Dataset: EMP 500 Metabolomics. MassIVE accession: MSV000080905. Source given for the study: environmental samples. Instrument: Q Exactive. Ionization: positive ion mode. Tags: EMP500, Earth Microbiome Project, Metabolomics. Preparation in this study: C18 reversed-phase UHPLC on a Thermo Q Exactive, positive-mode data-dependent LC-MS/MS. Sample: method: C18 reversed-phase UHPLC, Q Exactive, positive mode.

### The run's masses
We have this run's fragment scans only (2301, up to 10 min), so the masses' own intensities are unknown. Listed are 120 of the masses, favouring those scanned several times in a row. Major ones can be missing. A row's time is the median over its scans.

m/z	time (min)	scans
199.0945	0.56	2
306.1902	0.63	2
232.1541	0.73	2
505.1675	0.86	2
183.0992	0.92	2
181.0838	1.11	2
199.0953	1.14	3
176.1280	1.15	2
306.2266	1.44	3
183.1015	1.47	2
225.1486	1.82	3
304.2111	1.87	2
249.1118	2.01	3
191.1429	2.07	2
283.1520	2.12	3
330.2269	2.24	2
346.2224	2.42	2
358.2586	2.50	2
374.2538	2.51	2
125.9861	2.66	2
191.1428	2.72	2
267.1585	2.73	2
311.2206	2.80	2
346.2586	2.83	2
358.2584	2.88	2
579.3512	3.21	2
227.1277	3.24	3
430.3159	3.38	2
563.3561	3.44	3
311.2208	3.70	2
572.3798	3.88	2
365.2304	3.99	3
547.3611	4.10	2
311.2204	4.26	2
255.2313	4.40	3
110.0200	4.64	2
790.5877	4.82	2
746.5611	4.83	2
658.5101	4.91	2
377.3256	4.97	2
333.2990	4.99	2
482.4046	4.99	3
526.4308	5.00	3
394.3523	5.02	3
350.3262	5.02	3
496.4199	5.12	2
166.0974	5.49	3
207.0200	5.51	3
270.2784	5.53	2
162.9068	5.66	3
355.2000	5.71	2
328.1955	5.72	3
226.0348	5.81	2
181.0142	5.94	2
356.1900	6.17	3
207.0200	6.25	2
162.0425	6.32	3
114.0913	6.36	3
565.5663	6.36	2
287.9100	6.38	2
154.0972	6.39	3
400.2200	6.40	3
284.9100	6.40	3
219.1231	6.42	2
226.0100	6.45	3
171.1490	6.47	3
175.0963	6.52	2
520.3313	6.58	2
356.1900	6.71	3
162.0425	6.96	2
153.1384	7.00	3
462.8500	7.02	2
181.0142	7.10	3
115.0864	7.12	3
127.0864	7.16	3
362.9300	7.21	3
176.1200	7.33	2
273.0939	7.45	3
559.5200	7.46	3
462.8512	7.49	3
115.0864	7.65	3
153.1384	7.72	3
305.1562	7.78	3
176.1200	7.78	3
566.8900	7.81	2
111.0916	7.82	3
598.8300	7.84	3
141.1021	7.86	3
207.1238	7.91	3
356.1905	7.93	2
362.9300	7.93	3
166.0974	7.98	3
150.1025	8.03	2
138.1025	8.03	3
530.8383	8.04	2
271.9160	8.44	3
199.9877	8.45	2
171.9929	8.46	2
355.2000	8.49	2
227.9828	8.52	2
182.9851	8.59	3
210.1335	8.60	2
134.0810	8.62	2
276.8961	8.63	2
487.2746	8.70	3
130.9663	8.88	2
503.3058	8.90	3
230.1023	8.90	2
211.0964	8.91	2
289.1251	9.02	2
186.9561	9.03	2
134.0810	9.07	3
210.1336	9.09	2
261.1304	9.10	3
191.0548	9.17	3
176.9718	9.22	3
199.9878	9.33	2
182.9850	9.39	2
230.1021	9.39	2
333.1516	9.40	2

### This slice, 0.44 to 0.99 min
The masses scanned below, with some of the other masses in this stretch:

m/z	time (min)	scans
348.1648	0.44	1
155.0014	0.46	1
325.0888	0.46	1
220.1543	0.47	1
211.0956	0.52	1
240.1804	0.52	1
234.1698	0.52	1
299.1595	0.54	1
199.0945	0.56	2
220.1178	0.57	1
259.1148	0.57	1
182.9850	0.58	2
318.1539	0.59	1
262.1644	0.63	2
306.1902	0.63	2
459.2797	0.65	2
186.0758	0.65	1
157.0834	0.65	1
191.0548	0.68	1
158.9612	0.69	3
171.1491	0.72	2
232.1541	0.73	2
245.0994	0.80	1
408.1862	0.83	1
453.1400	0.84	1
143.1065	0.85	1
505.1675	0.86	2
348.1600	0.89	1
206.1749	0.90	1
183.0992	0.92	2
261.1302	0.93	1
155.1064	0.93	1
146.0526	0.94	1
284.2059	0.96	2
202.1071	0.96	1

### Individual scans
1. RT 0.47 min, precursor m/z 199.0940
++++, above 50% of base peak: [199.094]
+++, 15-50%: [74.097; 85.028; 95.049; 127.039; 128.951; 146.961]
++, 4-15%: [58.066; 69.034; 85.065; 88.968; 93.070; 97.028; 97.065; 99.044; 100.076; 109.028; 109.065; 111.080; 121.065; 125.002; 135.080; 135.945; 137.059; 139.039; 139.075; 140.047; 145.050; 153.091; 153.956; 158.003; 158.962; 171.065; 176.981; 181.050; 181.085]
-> Fragments with one fitting formula: 58.066 C3H8N+. No confident formula. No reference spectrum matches.

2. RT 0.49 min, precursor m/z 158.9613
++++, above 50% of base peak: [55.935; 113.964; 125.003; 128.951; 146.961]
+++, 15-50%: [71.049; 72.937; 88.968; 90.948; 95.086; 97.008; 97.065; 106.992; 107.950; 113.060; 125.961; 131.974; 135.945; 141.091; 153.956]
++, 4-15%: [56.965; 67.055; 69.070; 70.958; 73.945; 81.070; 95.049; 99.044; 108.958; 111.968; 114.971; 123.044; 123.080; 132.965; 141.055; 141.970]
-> Reads as salt cluster ion.

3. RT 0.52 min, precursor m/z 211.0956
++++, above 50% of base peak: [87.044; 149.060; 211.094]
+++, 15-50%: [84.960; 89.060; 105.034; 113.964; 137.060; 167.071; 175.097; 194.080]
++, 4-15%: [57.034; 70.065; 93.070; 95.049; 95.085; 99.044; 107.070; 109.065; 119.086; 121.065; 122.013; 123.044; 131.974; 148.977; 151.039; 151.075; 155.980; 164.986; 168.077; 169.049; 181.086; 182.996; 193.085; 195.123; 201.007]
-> Precursor loses H2O to 193.085, CH2O to 181.086. Fragments with one fitting formula: 119.086 C9H11+, 109.065 C7H9O+, 107.070 C4H11O3+, 95.085 C7H11+, 95.049 C6H7O+, 93.070 C7H9+, 89.060 C4H9O2+, 87.044 C4H7O2+, 70.065 C4H8N+, 57.034 C3H5O+. No confident formula. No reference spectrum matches.

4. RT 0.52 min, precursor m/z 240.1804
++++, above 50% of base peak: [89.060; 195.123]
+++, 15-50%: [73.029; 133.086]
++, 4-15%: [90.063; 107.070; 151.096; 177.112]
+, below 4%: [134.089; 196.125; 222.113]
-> Tentatively 3,6,9,12-Tetraoxatetradecan-1-ol, CCOCCOCCOCCOCCO (C10H22O5, [M+NH4]+). Likely class: Organooxygen compounds.
Chance of each structure for C10H22O5 [M+NH4]+:
  3,6,9,12-Tetraoxatetradecan-1-ol, CCOCCOCCOCCOCCO: 0.54
  none of these: 0.46
Peak assignments:
  m/z 73.029 C3H5O2+
  m/z 89.060 C4H9O2+
  m/z 107.070 C4H11O3+
  m/z 151.096 C6H15O4+ (loss of C4H11NO)
  m/z 177.112 C8H17O4+
  m/z 195.123 C8H19O5+ (loss of C2H7N)

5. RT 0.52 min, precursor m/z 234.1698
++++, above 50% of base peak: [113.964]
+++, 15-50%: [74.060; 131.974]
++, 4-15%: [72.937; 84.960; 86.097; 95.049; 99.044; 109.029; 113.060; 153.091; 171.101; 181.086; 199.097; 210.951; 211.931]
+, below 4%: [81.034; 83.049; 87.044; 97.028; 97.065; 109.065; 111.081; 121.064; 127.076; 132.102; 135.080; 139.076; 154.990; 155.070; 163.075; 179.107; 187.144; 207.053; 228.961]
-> Ion formula C11H24NO4+; adduct and structure open. A better scan would help confirm this. Some main peaks are unassigned, so the spectrum may be mixed.

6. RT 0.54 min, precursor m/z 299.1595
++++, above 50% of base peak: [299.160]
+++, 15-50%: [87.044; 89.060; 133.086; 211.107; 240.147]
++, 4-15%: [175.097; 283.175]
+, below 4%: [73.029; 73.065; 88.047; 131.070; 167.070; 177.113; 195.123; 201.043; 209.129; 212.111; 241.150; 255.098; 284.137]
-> Ion formula probably C14H23N2O5+. A better scan would help confirm this.
Peak assignments:
  m/z 87.044 C4H7O2+
  m/z 89.060 C4H9O2+
  m/z 131.070 C6H11O3+
  m/z 133.086 C6H13O3+
  m/z 167.070 C9H11O3+
  m/z 175.097 C8H15O4+
  m/z 177.113 C8H17O4+
  m/z 211.107 C10H15N2O3+ (loss of C4H8O2)
  m/z 240.147 C12H20N2O3+•
  m/z 299.160 C14H23N2O5+ (precursor)

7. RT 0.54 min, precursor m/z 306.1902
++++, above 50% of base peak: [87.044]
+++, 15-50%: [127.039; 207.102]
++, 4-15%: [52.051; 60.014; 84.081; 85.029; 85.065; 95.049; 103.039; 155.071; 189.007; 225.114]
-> Likely formula C14H24O6 ([M+NH4]+, ion C14H28NO6+).
Peak assignments:
  m/z 85.029 C4H5O2+
  m/z 85.065 C5H9O+
  m/z 87.044 C4H7O2+
  m/z 95.049 C6H7O+
  m/z 103.039 C4H7O3+
  m/z 127.039 C6H7O3+
  m/z 155.071 C8H11O3+
  m/z 207.102 C12H15O3+

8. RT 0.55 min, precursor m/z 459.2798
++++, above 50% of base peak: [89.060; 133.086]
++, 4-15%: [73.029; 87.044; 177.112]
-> Tentatively decaethylene glycol, OCCOCCOCCOCCOCCOCCOCCOCCOCCOCCO (C20H42O11, [M+H]+). Likely class: Organooxygen compounds.
Chance of each structure for C20H42O11 [M+H]+:
  decaethylene glycol, OCCOCCOCCOCCOCCOCCOCCOCCOCCOCCO: 0.67
  none of these: 0.33
Peak assignments:
  m/z 73.029 C3H5O2+
  m/z 87.044 C4H7O2+
  m/z 89.060 C4H9O2+
  m/z 133.086 C6H13O3+
  m/z 177.112 C8H17O4+

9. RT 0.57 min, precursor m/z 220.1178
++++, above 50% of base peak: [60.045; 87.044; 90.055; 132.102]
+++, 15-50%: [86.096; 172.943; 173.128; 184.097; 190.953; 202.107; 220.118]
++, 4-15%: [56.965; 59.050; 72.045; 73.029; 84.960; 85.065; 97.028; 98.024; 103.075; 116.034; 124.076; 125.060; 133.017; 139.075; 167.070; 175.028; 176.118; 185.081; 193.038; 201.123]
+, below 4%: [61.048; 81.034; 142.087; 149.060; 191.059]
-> Likely pantothenic acid, CC(C)(CO)C(O)C(=O)NCCC(=O)O or a close isomer (C9H17NO5, [M+H]+).
Chance of each structure for C9H17NO5 [M+H]+:
  pantothenic acid, CC(C)(CO)C(O)C(=O)NCCC(=O)O: 0.47
  CC(C)(CO)C(O)C(=O)OCCC(N)=O: 0.06
  none of these: 0.47
Peak assignments:
  m/z 59.050 C3H7O+
  m/z 60.045 C2H6NO+
  m/z 72.045 C3H6NO+
  m/z 73.029 C3H5O2+
  m/z 85.065 C5H9O+
  m/z 86.096 C5H12N+
  m/z 87.044 C4H7O2+
  m/z 90.055 C3H8NO2+
  m/z 97.028 C5H5O2+
  m/z 98.024 C4H4NO2+
  m/z 103.075 C5H11O2+
  m/z 116.034 C4H6NO3+
  m/z 124.076 C7H10NO+
  m/z 125.060 C7H9O2+
  m/z 132.102 C6H14NO2+ (loss of C3H4O3)
  m/z 139.075 C8H11O2+
  m/z 167.070 C9H11O3+ (loss of 2 H2O + NH3)
  m/z 184.097 C9H14NO3+ (loss of 2 H2O)
  m/z 185.081 C9H13O4+ (loss of H2O + NH3)
  m/z 202.107 C9H16NO4+ (loss of H2O)
  m/z 220.118 C9H18NO5+ (precursor)

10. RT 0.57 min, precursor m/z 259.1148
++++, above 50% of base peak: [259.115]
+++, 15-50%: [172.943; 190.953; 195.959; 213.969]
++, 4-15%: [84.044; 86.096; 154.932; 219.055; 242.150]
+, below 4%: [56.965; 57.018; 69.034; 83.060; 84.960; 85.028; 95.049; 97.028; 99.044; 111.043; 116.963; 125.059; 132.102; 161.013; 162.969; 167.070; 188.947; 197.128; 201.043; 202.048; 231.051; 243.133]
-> Fragments with one fitting formula: 86.096 C5H12N+, 84.044 C4H6NO+, 83.060 C4H7N2+, 69.034 C4H5O+. No confident formula. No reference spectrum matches.

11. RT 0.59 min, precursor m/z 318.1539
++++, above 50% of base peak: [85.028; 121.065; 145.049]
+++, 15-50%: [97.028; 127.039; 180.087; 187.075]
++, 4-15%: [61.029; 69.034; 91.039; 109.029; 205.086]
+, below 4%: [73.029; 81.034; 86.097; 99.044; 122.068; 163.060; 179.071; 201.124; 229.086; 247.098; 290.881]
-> [M+NH4]+ of C14H20O7; a weak lead is Salidroside, OCC1OC(OCCc2ccc(O)cc2)C(O)C(O)C1O or something close to it. Likely class: Organooxygen compounds.
Peak assignments:
  m/z 61.029 C2H5O2+
  m/z 69.034 C4H5O+
  m/z 85.028 C4H5O2+
  m/z 91.039 C3H7O3+
  m/z 97.028 C5H5O2+
  m/z 109.029 C6H5O2+
  m/z 121.065 C8H9O+
  m/z 127.039 C6H7O3+
  m/z 145.049 C6H9O4+
  m/z 180.087 C6H14NO5+
  m/z 187.075 C12H11O2+
  m/z 205.086 C12H13O3+

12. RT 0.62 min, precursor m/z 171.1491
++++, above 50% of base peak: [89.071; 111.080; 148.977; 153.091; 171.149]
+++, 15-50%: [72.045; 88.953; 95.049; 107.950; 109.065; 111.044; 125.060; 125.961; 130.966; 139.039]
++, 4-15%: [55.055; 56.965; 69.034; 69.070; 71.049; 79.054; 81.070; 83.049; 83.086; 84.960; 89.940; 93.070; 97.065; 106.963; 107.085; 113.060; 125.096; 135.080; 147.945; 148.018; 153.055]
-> Ion formula C9H19N2O+; adduct and structure open. A better scan would help confirm this. Some main peaks are unassigned, so the spectrum may be mixed.

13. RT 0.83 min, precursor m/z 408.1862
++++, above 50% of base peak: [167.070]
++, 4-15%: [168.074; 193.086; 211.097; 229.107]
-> [M+NH4]+ of C17H26O10; a weak lead is COc1cc(CC(O)CO)cc(OC)c1OC1OC(CO)C(O)C(O)C1O or something close to it.
Peak assignments:
  m/z 167.070 C9H11O3+
  m/z 193.086 C11H13O3+
  m/z 211.097 C11H15O4+
  m/z 229.107 C11H17O5+

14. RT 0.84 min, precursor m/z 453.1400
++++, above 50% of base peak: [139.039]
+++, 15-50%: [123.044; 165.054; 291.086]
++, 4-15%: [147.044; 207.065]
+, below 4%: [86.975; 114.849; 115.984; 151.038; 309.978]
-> Likely formula C21H24O11 ([M+H]+, ion C21H25O11+). Likely class: Flavonoids.
Chance of each structure for C21H24O11 [M+H]+:
  Catechin 7-O-glucopyranoside, OCC1OC(Oc2cc(O)c3c(c2)OC(c2ccc(O)c(O)c2)C(O)C3)C(O)C(O)C1O: 0.50
  Catechin-5-O-glucoside, OCC1OC(Oc2cc(O)cc3c2CC(O)C(c2ccc(O)c(O)c2)O3)C(O)C(O)C1O: 0.17
  Catechin 4'-O-glucopyranoside, OCC1OC(Oc2ccc(C3Oc4cc(O)cc(O)c4CC3O)cc2O)C(O)C(O)C1O: 0.07
  Catechin 3'-glucoside, OCC1OC(Oc2cc(C3Oc4cc(O)cc(O)c4CC3O)ccc2O)C(O)C(O)C1O: 0.05
  none of these: 0.21
Peak assignments:
  m/z 123.044 C7H7O2+
  m/z 139.039 C7H7O3+
  m/z 147.044 C9H7O2+
  m/z 165.054 C9H9O3+
  m/z 207.065 C11H11O4+
  m/z 291.086 C15H15O6+

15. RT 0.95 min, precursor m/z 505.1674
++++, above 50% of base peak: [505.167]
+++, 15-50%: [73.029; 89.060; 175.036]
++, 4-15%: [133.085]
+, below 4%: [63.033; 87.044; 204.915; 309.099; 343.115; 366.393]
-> Ion formula probably C23H30NaO11+.
Peak assignments:
  m/z 73.029 C3H5O2+
  m/z 87.044 C4H7O2+
  m/z 89.060 C4H9O2+
  m/z 133.085 C6H13O3+
  m/z 175.036 C8H8NaO3+
  m/z 343.115 C17H20NaO6+
  m/z 505.167 C23H30NaO11+ (precursor)

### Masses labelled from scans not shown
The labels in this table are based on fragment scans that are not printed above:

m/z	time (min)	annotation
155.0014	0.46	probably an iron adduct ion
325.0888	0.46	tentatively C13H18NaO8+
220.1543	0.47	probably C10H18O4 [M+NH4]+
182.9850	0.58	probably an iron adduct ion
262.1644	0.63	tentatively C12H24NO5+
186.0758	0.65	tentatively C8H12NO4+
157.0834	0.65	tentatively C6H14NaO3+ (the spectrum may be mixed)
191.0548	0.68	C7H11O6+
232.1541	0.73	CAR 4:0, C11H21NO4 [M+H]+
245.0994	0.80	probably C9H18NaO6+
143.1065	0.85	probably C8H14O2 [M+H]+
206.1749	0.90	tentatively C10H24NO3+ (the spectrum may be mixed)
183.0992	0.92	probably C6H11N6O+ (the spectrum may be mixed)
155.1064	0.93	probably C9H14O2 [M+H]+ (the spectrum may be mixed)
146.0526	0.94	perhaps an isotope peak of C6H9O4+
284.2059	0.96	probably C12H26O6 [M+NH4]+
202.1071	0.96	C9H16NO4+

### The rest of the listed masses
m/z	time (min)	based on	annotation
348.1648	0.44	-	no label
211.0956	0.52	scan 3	no label
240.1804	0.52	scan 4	tentatively 3,6,9,12-Tetraoxatetradecan-1-ol, C10H22O5 [M+NH4]+, usually a lab contaminant
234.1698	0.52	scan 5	probably C11H24NO4+ (the spectrum may be mixed)
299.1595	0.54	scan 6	tentatively C14H23N2O5+
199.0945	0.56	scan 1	no label
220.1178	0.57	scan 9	likely pantothenic acid or an isomer, C9H17NO5 [M+H]+
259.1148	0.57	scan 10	no label
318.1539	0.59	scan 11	tentatively Salidroside or an isomer, C14H20O7 [M+NH4]+
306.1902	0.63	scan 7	probably C14H24O6 [M+NH4]+
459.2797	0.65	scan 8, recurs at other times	tentatively decaethylene glycol, C20H42O11 [M+H]+, usually a lab contaminant (perhaps background, or a peak's tail)
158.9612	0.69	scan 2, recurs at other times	probably a salt cluster ion (perhaps background, or a peak's tail)
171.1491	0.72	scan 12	probably C9H19N2O+ (the spectrum may be mixed)
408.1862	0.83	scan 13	tentatively COc1cc(CC(O)CO)cc(OC)c1OC1OC(CO)C(O)C(O)C1O or an isomer, C17H26O10 [M+NH4]+
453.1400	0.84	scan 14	probably C21H24O11 [M+H]+
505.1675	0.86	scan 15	tentatively C23H30NaO11+
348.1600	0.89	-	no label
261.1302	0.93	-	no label